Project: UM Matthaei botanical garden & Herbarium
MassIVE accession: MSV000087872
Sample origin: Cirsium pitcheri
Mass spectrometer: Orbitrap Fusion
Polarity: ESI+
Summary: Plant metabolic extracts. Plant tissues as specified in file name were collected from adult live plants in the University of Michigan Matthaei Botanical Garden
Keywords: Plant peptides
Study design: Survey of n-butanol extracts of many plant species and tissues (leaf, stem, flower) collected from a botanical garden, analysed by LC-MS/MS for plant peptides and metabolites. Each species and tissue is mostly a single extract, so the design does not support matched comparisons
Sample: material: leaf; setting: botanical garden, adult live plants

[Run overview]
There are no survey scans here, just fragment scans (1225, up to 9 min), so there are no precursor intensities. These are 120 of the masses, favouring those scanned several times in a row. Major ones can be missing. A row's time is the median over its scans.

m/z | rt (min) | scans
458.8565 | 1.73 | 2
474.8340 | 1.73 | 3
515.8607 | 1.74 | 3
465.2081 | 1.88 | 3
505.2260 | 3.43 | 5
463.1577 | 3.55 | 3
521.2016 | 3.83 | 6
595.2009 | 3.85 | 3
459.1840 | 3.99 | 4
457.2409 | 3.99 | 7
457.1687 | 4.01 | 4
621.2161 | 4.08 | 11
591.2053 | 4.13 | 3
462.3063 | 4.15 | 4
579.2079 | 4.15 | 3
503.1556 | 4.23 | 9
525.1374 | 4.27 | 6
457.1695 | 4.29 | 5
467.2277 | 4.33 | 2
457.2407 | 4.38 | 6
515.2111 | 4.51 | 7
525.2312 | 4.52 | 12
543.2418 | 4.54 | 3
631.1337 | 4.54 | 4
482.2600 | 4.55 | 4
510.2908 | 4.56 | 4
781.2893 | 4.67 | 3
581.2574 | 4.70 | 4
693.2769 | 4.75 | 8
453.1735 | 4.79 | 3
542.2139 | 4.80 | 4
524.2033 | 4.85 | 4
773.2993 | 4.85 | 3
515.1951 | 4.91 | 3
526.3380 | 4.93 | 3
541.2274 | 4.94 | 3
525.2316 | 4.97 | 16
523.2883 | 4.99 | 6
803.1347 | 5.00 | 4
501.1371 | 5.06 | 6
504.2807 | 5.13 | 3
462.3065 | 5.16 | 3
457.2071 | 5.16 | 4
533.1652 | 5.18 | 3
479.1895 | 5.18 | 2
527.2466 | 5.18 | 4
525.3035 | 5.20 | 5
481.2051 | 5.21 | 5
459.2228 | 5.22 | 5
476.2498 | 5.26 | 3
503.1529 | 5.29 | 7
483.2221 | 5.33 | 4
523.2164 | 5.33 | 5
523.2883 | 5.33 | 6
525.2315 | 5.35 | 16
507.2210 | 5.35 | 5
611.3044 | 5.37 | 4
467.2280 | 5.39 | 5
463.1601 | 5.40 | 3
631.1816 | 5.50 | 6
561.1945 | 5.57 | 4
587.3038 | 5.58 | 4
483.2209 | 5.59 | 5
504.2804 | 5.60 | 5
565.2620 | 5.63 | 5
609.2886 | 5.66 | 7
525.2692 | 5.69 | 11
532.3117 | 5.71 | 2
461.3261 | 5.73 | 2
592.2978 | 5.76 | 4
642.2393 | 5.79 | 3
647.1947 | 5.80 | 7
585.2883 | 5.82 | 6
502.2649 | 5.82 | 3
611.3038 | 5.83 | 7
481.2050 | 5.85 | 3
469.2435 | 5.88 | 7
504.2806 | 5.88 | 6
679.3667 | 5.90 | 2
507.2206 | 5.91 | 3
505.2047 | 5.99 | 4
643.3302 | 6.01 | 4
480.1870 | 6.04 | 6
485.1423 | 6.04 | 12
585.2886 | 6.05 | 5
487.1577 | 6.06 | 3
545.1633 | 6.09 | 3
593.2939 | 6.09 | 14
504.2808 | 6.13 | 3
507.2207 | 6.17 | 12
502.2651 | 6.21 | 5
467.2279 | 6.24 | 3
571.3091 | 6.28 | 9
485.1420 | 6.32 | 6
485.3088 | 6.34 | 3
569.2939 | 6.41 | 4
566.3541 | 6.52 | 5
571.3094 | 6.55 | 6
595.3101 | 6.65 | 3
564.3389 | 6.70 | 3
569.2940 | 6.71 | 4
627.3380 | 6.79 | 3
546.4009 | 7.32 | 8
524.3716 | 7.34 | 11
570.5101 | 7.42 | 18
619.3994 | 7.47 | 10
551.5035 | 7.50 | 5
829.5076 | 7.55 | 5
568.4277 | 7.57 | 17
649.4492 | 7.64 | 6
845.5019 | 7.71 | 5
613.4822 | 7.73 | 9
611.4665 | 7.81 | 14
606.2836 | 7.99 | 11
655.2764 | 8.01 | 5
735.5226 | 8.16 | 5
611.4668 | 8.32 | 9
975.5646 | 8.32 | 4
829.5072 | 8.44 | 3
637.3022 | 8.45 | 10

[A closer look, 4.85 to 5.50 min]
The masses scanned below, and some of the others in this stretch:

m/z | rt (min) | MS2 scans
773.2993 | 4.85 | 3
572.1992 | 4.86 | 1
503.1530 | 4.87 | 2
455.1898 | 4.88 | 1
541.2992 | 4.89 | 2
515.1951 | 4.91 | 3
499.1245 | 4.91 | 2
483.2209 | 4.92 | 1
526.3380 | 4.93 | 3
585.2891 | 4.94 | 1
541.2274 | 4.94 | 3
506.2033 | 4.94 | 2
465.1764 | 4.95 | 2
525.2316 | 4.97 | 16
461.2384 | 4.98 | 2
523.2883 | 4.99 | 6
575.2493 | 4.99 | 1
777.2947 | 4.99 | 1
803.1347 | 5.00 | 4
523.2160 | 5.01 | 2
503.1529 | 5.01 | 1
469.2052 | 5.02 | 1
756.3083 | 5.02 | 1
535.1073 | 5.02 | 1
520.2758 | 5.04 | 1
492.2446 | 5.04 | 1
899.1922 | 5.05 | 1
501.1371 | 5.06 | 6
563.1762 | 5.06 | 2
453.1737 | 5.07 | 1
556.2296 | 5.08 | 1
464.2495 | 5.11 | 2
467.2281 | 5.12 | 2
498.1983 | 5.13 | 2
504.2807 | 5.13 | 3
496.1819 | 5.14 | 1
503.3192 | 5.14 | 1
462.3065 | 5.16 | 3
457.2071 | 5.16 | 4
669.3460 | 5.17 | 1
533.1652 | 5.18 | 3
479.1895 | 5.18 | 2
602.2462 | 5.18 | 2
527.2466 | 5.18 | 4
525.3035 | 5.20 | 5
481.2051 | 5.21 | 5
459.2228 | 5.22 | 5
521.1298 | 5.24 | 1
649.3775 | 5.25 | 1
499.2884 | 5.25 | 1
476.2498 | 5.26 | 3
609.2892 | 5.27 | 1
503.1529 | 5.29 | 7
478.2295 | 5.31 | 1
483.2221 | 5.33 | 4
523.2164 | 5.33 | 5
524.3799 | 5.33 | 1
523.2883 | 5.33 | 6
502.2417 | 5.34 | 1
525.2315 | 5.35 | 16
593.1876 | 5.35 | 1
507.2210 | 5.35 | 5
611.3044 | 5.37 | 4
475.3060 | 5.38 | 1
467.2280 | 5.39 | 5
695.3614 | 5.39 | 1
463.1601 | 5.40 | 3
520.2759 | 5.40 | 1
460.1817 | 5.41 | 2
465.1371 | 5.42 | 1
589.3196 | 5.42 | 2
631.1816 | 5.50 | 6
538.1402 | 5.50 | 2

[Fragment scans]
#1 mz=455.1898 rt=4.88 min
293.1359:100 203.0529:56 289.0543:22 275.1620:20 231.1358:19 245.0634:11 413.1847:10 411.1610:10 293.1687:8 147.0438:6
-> Neutral losses: C6H10O5 to 293.1359. Formula candidates: C20H32NaO10+ 0.11.

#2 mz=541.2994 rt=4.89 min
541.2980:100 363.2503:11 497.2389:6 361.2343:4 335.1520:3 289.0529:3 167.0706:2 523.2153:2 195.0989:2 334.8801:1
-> C26H46NaO10+; most likely C26H46O10 as [M+Na]+. No structure assigned. This scan alone may not settle the call.
Peaks:
541.2980 precursor
363.2503 C20H36NaO4+
361.2343 C20H34NaO4+
289.0529 C9H14NaO9+
195.0989 C9H16NaO3+
167.0706 C9H11O3+

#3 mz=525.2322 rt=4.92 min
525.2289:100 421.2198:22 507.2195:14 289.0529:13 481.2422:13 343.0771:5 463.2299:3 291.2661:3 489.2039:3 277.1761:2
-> C24H38NaO11+; most likely C24H38O11 as [M+Na]+. No structure assigned.
Peaks:
525.2289 precursor
507.2195 C24H36NaO10+ (loss of H2O)
481.2422 C23H38NaO9+ (loss of CO2)
463.2299 C23H36NaO8+ (loss of CH2O3)
421.2198 C21H34NaO7+
289.0529 C9H14NaO9+

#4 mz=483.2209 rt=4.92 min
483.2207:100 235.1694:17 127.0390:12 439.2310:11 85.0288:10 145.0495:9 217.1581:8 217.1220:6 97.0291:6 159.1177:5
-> Ion formula probably C24H35O10+. This scan alone may not settle the call.
Peaks:
483.2207 precursor
439.2310 C23H35O8+ (loss of CO2)
235.1694 C15H23O2+
217.1581 C15H21O+
217.1220 C14H17O2+
159.1177 C12H15+
145.0495 C6H9O4+
127.0390 C6H7O3+
97.0291 C5H5O2+
85.0288 C4H5O2+

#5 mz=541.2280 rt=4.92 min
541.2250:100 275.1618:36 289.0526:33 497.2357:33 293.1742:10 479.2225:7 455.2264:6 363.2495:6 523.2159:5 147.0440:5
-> Ion formula probably C24H38NaO12+.
Peaks:
541.2250 precursor
523.2159 C24H36NaO11+ (loss of H2O)
497.2357 C23H38NaO10+ (loss of CO2)
455.2264 C21H36NaO9+ (loss of C3H2O3)
363.2495 C20H36NaO4+
289.0526 C9H14NaO9+
275.1618 C15H24NaO3+
147.0440 C9H7O2+

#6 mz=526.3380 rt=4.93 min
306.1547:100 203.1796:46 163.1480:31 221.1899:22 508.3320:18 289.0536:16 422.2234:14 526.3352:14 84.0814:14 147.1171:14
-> Ion formula probably C28H48NO8+.
Peaks:
526.3352 precursor
306.1547 C13H24NO7+
221.1899 C15H25O+
203.1796 C15H23+
163.1480 C12H19+
147.1171 C11H15+
84.0814 C5H10N+

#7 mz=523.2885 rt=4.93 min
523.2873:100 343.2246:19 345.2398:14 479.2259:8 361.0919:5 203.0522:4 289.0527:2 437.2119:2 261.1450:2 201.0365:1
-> Ion formula probably C26H44NaO9+.
Peaks:
523.2873 precursor
479.2259 C23H36NaO9+ (loss of C3H8)
345.2398 C20H34NaO3+
343.2246 C20H32NaO3+
289.0527 C9H14NaO9+
203.0522 C6H12NaO6+
201.0365 C6H10NaO6+

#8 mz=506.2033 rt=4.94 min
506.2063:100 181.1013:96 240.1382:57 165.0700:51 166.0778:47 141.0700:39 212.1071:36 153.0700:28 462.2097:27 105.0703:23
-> By mass alone: 141.0700 C11H9+, 105.0703 C8H9+. Formula candidates: C25H32NO10+ 0.48.

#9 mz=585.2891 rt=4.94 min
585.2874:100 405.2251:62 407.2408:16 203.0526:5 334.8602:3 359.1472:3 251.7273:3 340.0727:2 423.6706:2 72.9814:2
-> C27H46NaO12+; most likely C27H46O12 as [M+Na]+. No structure assigned.
Peaks:
585.2874 precursor
407.2408 C21H36NaO6+
405.2251 C21H34NaO6+
203.0526 C6H12NaO6+

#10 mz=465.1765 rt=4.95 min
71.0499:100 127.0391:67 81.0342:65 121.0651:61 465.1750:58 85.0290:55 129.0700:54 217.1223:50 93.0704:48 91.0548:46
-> C23H29O10+; most likely C23H28O10 as [M+H]+. No structure assigned.
Peaks:
465.1750 precursor
217.1223 C14H17O2+
129.0700 C10H9+
127.0391 C6H7O3+
121.0651 C8H9O+
93.0704 C7H9+
91.0548 C7H7+
85.0290 C4H5O2+
81.0342 C5H5O+
71.0499 C4H7O+

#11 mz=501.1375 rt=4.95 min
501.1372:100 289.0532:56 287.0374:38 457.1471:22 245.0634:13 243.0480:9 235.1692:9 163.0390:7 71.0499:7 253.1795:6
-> C23H26NaO11+; most likely C23H26O11 as [M+Na]+. No structure assigned.
Peaks:
501.1372 precursor
457.1471 C22H26NaO9+ (loss of CO2)
289.0532 C9H14NaO9+
287.0374 C9H12NaO9+
245.0634 C8H14NaO7+
243.0480 C8H12NaO7+
235.1692 C15H23O2+
163.0390 C9H7O3+
71.0499 C4H7O+

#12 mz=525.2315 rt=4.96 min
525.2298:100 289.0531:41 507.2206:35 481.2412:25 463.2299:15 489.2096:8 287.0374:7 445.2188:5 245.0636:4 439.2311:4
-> C24H38NaO11+; most likely C24H38O11 as [M+Na]+. No structure assigned.
Peaks:
525.2298 precursor
507.2206 C24H36NaO10+ (loss of H2O)
481.2412 C23H38NaO9+ (loss of CO2)
463.2299 C23H36NaO8+ (loss of CH2O3)
445.2188 C23H34NaO7+ (loss of CH4O4)
439.2311 C21H36NaO8+ (loss of C3H2O3)
289.0531 C9H14NaO9+
287.0374 C9H12NaO9+
245.0636 C8H14NaO7+

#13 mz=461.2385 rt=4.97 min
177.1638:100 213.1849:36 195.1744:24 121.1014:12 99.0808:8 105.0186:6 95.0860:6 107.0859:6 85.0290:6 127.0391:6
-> Ion formula C22H37O10+; adduct and structure open.
Peaks:
213.1849 C13H25O2+
195.1744 C13H23O+
177.1638 C13H21+
127.0391 C6H7O3+
121.1014 C9H13+
107.0859 C8H11+
105.0186 C3H5O4+
99.0808 C6H11O+
95.0860 C7H11+
85.0290 C4H5O2+

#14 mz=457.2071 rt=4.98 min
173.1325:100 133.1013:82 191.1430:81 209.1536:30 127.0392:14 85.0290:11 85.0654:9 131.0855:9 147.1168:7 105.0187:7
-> Ion formula C22H33O10+; adduct and structure open.
Peaks:
209.1536 C13H21O2+
191.1430 C13H19O+
173.1325 C13H17+
147.1168 C11H15+
133.1013 C10H13+
131.0855 C10H11+
127.0392 C6H7O3+
105.0187 C3H5O4+
85.0654 C5H9O+
85.0290 C4H5O2+

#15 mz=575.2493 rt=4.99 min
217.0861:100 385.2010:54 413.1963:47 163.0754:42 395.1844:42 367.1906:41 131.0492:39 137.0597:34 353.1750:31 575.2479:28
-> Ion formula C30H39O11+; adduct and structure open.
Peaks:
575.2479 precursor
413.1963 C24H29O6+
395.1844 C24H27O5+
385.2010 C23H29O5+
367.1906 C23H27O4+
353.1750 C22H25O4+
217.0861 C13H13O3+
163.0754 C10H11O2+
137.0597 C8H9O2+
131.0492 C9H7O+

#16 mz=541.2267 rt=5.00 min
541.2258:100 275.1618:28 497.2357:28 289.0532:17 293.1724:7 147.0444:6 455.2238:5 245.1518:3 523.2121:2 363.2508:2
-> Ion formula probably C24H38NaO12+.
Peaks:
541.2258 precursor
497.2357 C23H38NaO10+ (loss of CO2)
455.2238 C21H36NaO9+ (loss of C3H2O3)
363.2508 C20H36NaO4+
293.1724 C15H26NaO4+
289.0532 C9H14NaO9+
275.1618 C15H24NaO3+
245.1518 C14H22NaO2+
147.0444 C9H7O2+

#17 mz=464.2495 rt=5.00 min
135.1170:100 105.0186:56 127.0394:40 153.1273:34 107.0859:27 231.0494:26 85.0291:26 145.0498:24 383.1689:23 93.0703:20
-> C21H38NO10+; most likely C21H34O10 as [M+NH4]+. No structure assigned.
Peaks:
383.1689 C19H27O8+
231.0494 C9H11O7+
153.1273 C10H17O+
145.0498 C6H9O4+
135.1170 C10H15+
127.0394 C6H7O3+
107.0859 C8H11+
105.0186 C3H5O4+
93.0703 C7H9+
85.0291 C4H5O2+

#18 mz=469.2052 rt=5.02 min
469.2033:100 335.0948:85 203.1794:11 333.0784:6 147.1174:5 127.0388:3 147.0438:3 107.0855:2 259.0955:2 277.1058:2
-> C21H34NaO10+; most likely C21H34O10 as [M+Na]+. No structure assigned. Class: Prenol lipids.
Ranked candidates for C21H34O10 [M+Na]+:
0.06 CC1(C)C2CC=C(COC3OC(COC4OC(CO)C(O)C4O)C(O)C(O)C3O)C1C2
0.04 CC1(C)C2C=C(COC3OC(COC4OCC(O)(CO)C4O)C(O)C(O)C3O)CC1C2
0.90 other
Peaks:
469.2033 precursor
335.0948 C11H20NaO10+
333.0784 C11H18NaO10+
203.1794 C15H23+
147.1174 C11H15+

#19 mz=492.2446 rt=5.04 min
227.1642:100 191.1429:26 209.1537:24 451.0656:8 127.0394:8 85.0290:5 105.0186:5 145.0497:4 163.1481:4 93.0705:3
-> C22H38NO11+; most likely C22H34O11 as [M+NH4]+. No structure assigned.
Peaks:
227.1642 C13H23O3+
209.1537 C13H21O2+
191.1429 C13H19O+
127.0394 C6H7O3+
105.0186 C3H5O4+
85.0290 C4H5O2+

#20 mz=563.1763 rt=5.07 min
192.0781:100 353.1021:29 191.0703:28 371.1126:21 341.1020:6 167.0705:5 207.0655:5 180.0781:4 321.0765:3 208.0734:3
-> C27H31O13+; most likely C27H30O13 as [M+H]+. No structure assigned.
Peaks:
371.1126 C20H19O7+
353.1021 C20H17O6+
341.1020 C19H17O6+
207.0655 C11H11O4+
192.0781 C11H12O3+•
191.0703 C11H11O3+
167.0705 C9H11O3+

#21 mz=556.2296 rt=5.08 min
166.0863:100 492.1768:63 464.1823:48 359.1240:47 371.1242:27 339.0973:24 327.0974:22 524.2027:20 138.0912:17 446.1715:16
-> C28H34N3O9+; most likely C28H33N3O9 as [M+H]+. No structure assigned.
Peaks:
524.2027 C27H30N3O8+ (loss of CH4O)
492.1768 C26H26N3O7+
464.1823 C25H26N3O6+ (loss of C3H8O3)
446.1715 C25H24N3O5+
371.1242 C19H19N2O6+
359.1240 C18H19N2O6+
339.0973 C18H15N2O5+
327.0974 C17H15N2O5+
166.0863 C9H12NO2+
138.0912 C8H12NO+

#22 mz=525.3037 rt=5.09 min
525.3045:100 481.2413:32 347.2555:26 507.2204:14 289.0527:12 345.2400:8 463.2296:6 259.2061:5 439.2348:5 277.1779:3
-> C26H46NaO9+; most likely C26H46O9 as [M+Na]+. No structure assigned.
Peaks:
525.3045 precursor
481.2413 C23H38NaO9+ (loss of C3H8)
347.2555 C20H36NaO3+
345.2400 C20H34NaO3+
289.0527 C9H14NaO9+
277.1779 C15H26NaO3+
259.2061 C18H27O+

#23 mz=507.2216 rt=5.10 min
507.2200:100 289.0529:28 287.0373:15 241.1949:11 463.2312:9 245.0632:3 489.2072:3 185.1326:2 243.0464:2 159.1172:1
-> C24H36NaO10+; most likely C24H36O10 as [M+Na]+. No structure assigned.
Peaks:
507.2200 precursor
463.2312 C23H36NaO8+ (loss of CO2)
289.0529 C9H14NaO9+
287.0373 C9H12NaO9+
245.0632 C8H14NaO7+
241.1949 C18H25+
185.1326 C14H17+
159.1172 C12H15+

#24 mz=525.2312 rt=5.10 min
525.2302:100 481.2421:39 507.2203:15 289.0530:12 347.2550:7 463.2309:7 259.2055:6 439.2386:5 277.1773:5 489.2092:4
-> C24H38NaO11+; most likely C24H38O11 as [M+Na]+. No structure assigned.
Peaks:
525.2302 precursor
507.2203 C24H36NaO10+ (loss of H2O)
481.2421 C23H38NaO9+ (loss of CO2)
463.2309 C23H36NaO8+ (loss of CH2O3)
347.2550 C20H36NaO3+
289.0530 C9H14NaO9+
277.1773 C15H26NaO3+
259.2055 C18H27O+

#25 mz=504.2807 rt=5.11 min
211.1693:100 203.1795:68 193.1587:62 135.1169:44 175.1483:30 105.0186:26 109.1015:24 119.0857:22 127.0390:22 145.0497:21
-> C24H42NO10+; most likely C24H38O10 as [M+NH4]+. No structure assigned.
Peaks:
211.1693 C13H23O2+
203.1795 C15H23+
193.1587 C13H21O+
175.1483 C13H19+
145.0497 C6H9O4+
135.1169 C10H15+
127.0390 C6H7O3+
119.0857 C9H11+
109.1015 C8H13+
105.0186 C3H5O4+

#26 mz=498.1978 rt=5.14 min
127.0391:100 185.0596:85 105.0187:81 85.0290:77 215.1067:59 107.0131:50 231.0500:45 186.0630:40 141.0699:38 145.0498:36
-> C23H32NO11+; most likely C23H28O11 as [M+NH4]+. No structure assigned.
Peaks:
231.0500 C9H11O7+
215.1067 C14H15O2+
185.0596 C12H9O2+
145.0498 C6H9O4+
141.0699 C11H9+
127.0391 C6H7O3+
105.0187 C3H5O4+
85.0290 C4H5O2+

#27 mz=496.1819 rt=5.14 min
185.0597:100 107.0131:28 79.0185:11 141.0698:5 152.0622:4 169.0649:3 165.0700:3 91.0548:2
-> Elutes with scan 11, and the two masses fit one molecule, C23H26O11, as [M+Na]+ there and [M+NH4]+ here. The ion is then C23H30NO11+.
Peaks:
185.0597 C12H9O2+
141.0698 C11H9+
79.0185 C5H3O+

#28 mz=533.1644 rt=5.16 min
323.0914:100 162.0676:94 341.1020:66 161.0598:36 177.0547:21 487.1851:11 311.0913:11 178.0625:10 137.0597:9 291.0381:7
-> C26H29O12+; most likely C26H28O12 as [M+H]+. No structure assigned.
Peaks:
341.1020 C19H17O6+
323.0914 C19H15O5+
311.0913 C18H15O5+
177.0547 C10H9O3+
162.0676 C10H10O2+•
161.0598 C10H9O2+
137.0597 C8H9O2+

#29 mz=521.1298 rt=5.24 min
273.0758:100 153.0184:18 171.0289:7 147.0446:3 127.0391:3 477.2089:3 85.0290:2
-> Ion formula C24H25O13+; adduct and structure open. Class: Flavonoids.
Peaks:
273.0758 C15H13O5+
171.0289 C7H7O5+
153.0184 C7H5O4+

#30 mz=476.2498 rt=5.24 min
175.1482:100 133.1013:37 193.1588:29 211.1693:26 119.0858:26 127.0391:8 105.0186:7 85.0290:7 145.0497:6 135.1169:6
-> C22H38NO10+; most likely C22H34O10 as [M+NH4]+. No structure assigned.
Ranked candidates for C22H34O10 [M+NH4]+:
0.38 CC1=CC(=O)CC(C)(C)C1CCC(C)OC1OC(COC(=O)CC(=O)O)C(O)C(O)C1O
0.04 CC(=O)CCC1=C(C)CC(OC2OC(COC(=O)CC(=O)O)C(O)C(O)C2O)CC1(C)C (in silico)
0.58 other
Peaks:
211.1693 C13H23O2+
193.1588 C13H21O+
175.1482 C13H19+
145.0497 C6H9O4+
135.1169 C10H15+
133.1013 C10H13+
127.0391 C6H7O3+
119.0858 C9H11+
105.0186 C3H5O4+
85.0290 C4H5O2+

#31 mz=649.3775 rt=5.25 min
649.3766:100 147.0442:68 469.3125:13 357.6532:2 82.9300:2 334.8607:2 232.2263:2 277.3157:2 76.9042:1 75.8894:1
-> Ion formula probably C36H55O10+. The selected precursor is its M+2 isotope peak.

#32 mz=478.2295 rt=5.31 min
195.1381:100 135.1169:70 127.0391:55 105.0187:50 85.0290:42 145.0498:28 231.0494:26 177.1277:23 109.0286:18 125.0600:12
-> C21H36NO11+; most likely C21H32O11 as [M+NH4]+. No structure assigned.
Ranked candidates for C21H32O11 [M+NH4]+:
0.12 CCC=CCC1C(CC(=O)O)CCC1OC1OC(COC(=O)CC(=O)O)C(O)C(O)C1O (in silico)
0.88 other
Peaks:
231.0494 C9H11O7+
195.1381 C12H19O2+
177.1277 C12H17O+
145.0498 C6H9O4+
135.1169 C10H15+
127.0391 C6H7O3+
125.0600 C7H9O2+
109.0286 C6H5O2+
105.0187 C3H5O4+
85.0290 C4H5O2+

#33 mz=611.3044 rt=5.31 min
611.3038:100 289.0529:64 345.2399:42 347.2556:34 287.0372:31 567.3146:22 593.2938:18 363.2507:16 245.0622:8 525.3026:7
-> C29H48NaO12+; most likely C29H48O12 as [M+Na]+. No structure assigned. Class: Prenol lipids.
Peaks:
611.3038 precursor
593.2938 C29H46NaO11+ (loss of H2O)
567.3146 C28H48NaO10+ (loss of CO2)
525.3026 C26H46NaO9+ (loss of C3H2O3)
363.2507 C20H36NaO4+
347.2556 C20H36NaO3+
345.2399 C20H34NaO3+
289.0529 C9H14NaO9+
287.0372 C9H12NaO9+
245.0622 C8H14NaO7+

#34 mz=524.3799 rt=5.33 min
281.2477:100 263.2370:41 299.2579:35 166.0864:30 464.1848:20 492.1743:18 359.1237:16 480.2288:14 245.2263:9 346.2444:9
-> Formula candidates: C26H54NO9+ 0.49.

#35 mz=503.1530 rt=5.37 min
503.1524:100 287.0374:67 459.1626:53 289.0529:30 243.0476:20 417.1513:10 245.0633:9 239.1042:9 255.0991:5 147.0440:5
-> C23H28NaO11+; most likely C23H28O11 as [M+Na]+. No structure assigned.
Peaks:
503.1524 precursor
459.1626 C22H28NaO9+ (loss of CO2)
417.1513 C20H26NaO8+ (loss of C3H2O3)
289.0529 C9H14NaO9+
287.0374 C9H12NaO9+
255.0991 C14H16NaO3+
245.0633 C8H14NaO7+
243.0476 C8H12NaO7+
239.1042 C14H16NaO2+
147.0440 C9H7O2+

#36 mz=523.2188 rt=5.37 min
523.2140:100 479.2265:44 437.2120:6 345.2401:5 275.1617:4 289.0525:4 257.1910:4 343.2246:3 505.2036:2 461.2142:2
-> C24H36NaO11+; most likely C24H36O11 as [M+Na]+. No structure assigned.
Peaks:
523.2140 precursor
505.2036 C24H34NaO10+ (loss of H2O)
479.2265 C23H36NaO9+ (loss of CO2)
461.2142 C23H34NaO8+ (loss of CH2O3)
345.2401 C20H34NaO3+
343.2246 C20H32NaO3+
289.0525 C9H14NaO9+
275.1617 C15H24NaO3+
257.1910 C18H25O+

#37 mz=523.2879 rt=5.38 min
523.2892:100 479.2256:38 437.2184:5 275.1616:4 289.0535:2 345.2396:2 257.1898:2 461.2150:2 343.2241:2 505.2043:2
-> C26H44NaO9+; most likely C26H44O9 as [M+Na]+. No structure assigned.
Peaks:
523.2892 precursor
479.2256 C23H36NaO9+ (loss of C3H8)
345.2396 C20H34NaO3+
343.2241 C20H32NaO3+
289.0535 C9H14NaO9+
275.1616 C15H24NaO3+
257.1898 C18H25O+

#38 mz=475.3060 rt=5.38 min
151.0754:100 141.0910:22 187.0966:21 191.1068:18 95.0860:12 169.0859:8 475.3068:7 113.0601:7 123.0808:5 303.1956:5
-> Ion formula C28H43O6+; adduct and structure open.
Peaks:
475.3068 precursor
303.1956 C19H27O3+
191.1068 C12H15O2+
187.0966 C9H15O4+
169.0859 C9H13O3+
151.0754 C9H11O2+
141.0910 C8H13O2+
123.0808 C8H11O+
113.0601 C6H9O2+
95.0860 C7H11+

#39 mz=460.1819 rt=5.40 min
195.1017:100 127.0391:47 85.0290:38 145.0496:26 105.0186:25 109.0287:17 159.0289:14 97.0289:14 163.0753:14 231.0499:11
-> C20H30NO11+; most likely C20H26O11 as [M+NH4]+. No structure assigned.
Ranked candidates for C20H26O11 [M+NH4]+:
0.11 C=CCc1cc(OC)c(OC2OC(COC(=O)CC(=O)O)C(O)C(O)C2O)c(OC)c1 (in silico)
0.89 other
Peaks:
231.0499 C9H11O7+
195.1017 C11H15O3+
163.0753 C10H11O2+
159.0289 C6H7O5+
145.0496 C6H9O4+
127.0391 C6H7O3+
109.0287 C6H5O2+
105.0186 C3H5O4+
97.0289 C5H5O2+
85.0290 C4H5O2+

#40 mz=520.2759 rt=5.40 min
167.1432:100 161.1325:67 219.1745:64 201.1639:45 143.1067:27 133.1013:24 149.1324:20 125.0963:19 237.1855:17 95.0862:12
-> C24H42NO11+; most likely C24H38O11 as [M+NH4]+. No structure assigned.
Peaks:
237.1855 C15H25O2+
219.1745 C15H23O+
201.1639 C15H21+
167.1432 C11H19O+
161.1325 C12H17+
149.1324 C11H17+
143.1067 C8H15O2+
133.1013 C10H13+
125.0963 C8H13O+
95.0862 C7H11+

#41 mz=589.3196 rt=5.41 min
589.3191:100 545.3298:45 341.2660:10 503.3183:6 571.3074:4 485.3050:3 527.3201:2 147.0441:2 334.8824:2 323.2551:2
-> Neutral losses: CO2 to 545.3298, C3H2O3 to 503.3183. Formula candidates: C27H50NaO12+ 0.68. Top candidate: [M+Na]+ of C27H50O12. Under C27H50NaO12+: peaks explained: 571.3074 C27H48NaO11+, 545.3298 C26H50NaO10+, 527.3201 C26H48NaO9+, 503.3183 C24H48NaO9+, 341.2660 C18H38NaO4+, 147.0441 C9H7O2+.

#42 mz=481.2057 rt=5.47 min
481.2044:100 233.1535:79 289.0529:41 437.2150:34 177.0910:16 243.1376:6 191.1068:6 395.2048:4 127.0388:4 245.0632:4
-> This mass peaks at the same time as that of scan 30, and the two masses fit one molecule, C22H34O10, as [M+NH4]+ there and [M+Na]+ here. From this scan alone: C24H33O10+; most likely C24H32O10 as [M+H]+. No structure assigned. This scan alone may not settle the call.
Peaks:
481.2044 precursor
395.2048 C21H31O7+ (loss of C3H2O3)
243.1376 C16H19O2+
233.1535 C15H21O2+
191.1068 C12H15O2+
177.0910 C11H13O2+
127.0388 C6H7O3+

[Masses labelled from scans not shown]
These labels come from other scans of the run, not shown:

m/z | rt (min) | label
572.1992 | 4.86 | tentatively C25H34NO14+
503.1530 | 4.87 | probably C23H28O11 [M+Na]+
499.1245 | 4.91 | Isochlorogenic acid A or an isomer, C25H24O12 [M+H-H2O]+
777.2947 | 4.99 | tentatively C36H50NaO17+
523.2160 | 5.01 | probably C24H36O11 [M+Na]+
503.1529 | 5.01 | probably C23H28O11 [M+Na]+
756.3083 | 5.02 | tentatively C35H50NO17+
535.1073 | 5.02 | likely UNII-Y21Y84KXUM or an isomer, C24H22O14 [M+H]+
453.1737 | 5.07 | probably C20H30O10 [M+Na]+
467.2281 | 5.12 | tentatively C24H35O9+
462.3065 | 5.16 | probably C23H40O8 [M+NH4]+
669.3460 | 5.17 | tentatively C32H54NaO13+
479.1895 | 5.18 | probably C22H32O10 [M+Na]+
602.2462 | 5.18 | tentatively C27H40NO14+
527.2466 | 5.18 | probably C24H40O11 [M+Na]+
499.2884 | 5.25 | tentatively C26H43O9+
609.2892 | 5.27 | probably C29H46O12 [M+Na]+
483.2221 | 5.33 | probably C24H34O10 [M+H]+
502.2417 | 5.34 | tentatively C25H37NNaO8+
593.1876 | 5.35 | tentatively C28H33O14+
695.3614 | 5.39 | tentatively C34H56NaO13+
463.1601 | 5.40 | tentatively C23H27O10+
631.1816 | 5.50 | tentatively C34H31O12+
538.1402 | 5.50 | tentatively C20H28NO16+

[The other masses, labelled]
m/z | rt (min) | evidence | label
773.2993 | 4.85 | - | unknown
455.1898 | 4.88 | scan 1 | unknown
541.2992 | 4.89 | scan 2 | probably C26H46O10 [M+Na]+
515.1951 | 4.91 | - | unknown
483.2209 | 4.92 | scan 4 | tentatively C24H35O10+
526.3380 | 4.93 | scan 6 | tentatively C28H48NO8+
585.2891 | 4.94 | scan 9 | probably C27H46O12 [M+Na]+
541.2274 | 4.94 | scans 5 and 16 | tentatively C24H38NaO12+
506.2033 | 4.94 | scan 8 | unknown
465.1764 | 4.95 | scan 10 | probably C23H28O10 [M+H]+
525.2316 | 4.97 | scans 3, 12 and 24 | probably C24H38O11 [M+Na]+
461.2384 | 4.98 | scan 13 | C22H37O10+
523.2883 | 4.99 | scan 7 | tentatively C26H44NaO9+
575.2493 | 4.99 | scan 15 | C30H39O11+
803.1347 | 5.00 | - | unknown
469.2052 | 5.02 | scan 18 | probably C21H34O10 [M+Na]+
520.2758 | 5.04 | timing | probably [M+NH4]+ of the molecule that gives 525.2316 (C24H38O11)
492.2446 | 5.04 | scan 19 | probably C22H34O11 [M+NH4]+
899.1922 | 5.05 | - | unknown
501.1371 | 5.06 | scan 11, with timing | probably [M+Na]+ of the molecule that gives 496.1819 (C23H26O11)
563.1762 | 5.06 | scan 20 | probably C27H30O13 [M+H]+
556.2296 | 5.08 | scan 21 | probably C28H33N3O9 [M+H]+
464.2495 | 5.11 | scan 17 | probably C21H34O10 [M+NH4]+
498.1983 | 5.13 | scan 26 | probably C23H28O11 [M+NH4]+
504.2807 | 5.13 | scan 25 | probably C24H38O10 [M+NH4]+
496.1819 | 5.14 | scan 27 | probably C23H26O11 [M+NH4]+
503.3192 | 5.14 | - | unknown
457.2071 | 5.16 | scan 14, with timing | probably [M+H]+ of the molecule that gives 479.1895 (C22H32O10)
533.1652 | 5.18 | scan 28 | probably C26H28O12 [M+H]+
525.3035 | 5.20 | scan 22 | probably C26H46O9 [M+Na]+
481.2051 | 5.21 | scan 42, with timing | probably C24H32O10 [M+H]+, though it may just be [M+Na]+ of the molecule that gives 476.2498 (C22H34O10)
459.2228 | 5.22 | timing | probably [M+H]+ of the molecule that gives 476.2498 (C22H34O10)
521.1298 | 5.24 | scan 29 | C24H25O13+
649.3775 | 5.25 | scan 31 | perhaps an isotope peak of C36H55O10+
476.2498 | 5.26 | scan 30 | probably C22H34O10 [M+NH4]+
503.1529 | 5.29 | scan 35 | probably C23H28O11 [M+Na]+
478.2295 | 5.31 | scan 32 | probably C21H32O11 [M+NH4]+
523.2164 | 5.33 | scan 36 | probably C24H36O11 [M+Na]+
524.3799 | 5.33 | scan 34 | unknown
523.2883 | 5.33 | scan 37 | probably C26H44O9 [M+Na]+
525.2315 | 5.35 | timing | probably [M+Na]+ of the molecule that gives 520.2759 (C24H38O11)
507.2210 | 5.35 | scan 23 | probably C24H36O10 [M+Na]+
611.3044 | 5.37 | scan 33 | probably C29H48O12 [M+Na]+
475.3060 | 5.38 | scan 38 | C28H43O6+
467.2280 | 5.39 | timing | probably [M+H-2H2O]+ of the molecule that gives 520.2759 (C24H38O11)
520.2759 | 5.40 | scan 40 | probably C24H38O11 [M+NH4]+
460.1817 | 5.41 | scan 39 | probably C20H26O11 [M+NH4]+
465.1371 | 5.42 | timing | probably [M+Na]+ of the molecule that gives 460.1817 (C20H26O11)
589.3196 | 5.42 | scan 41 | unknown

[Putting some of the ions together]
- At 4.97 min, 2 masses probably come from one molecule, C24H38O11: 525.2316 [M+Na]+ and 520.2758 [M+NH4]+.
- At 5.14 min, 2 masses probably come from one molecule, C23H26O11: 496.1819 [M+NH4]+ and 501.1371 [M+Na]+.
- At 5.18 min, 2 masses probably come from one molecule, C22H32O10: 479.1895 [M+Na]+ and 457.2071 [M+H]+.
- At 5.26 min, 2 masses probably come from one molecule, C22H34O10: 476.2498 [M+NH4]+ and 459.2228 [M+H]+.
- At 5.40 min, 3 masses probably come from one molecule, C24H38O11: 520.2759 [M+NH4]+, 525.2315 [M+Na]+ and 467.2280 [M+H-2H2O]+.
- At 5.41 min, 2 masses probably come from one molecule, C20H26O11: 460.1817 [M+NH4]+ and 465.1371 [M+Na]+.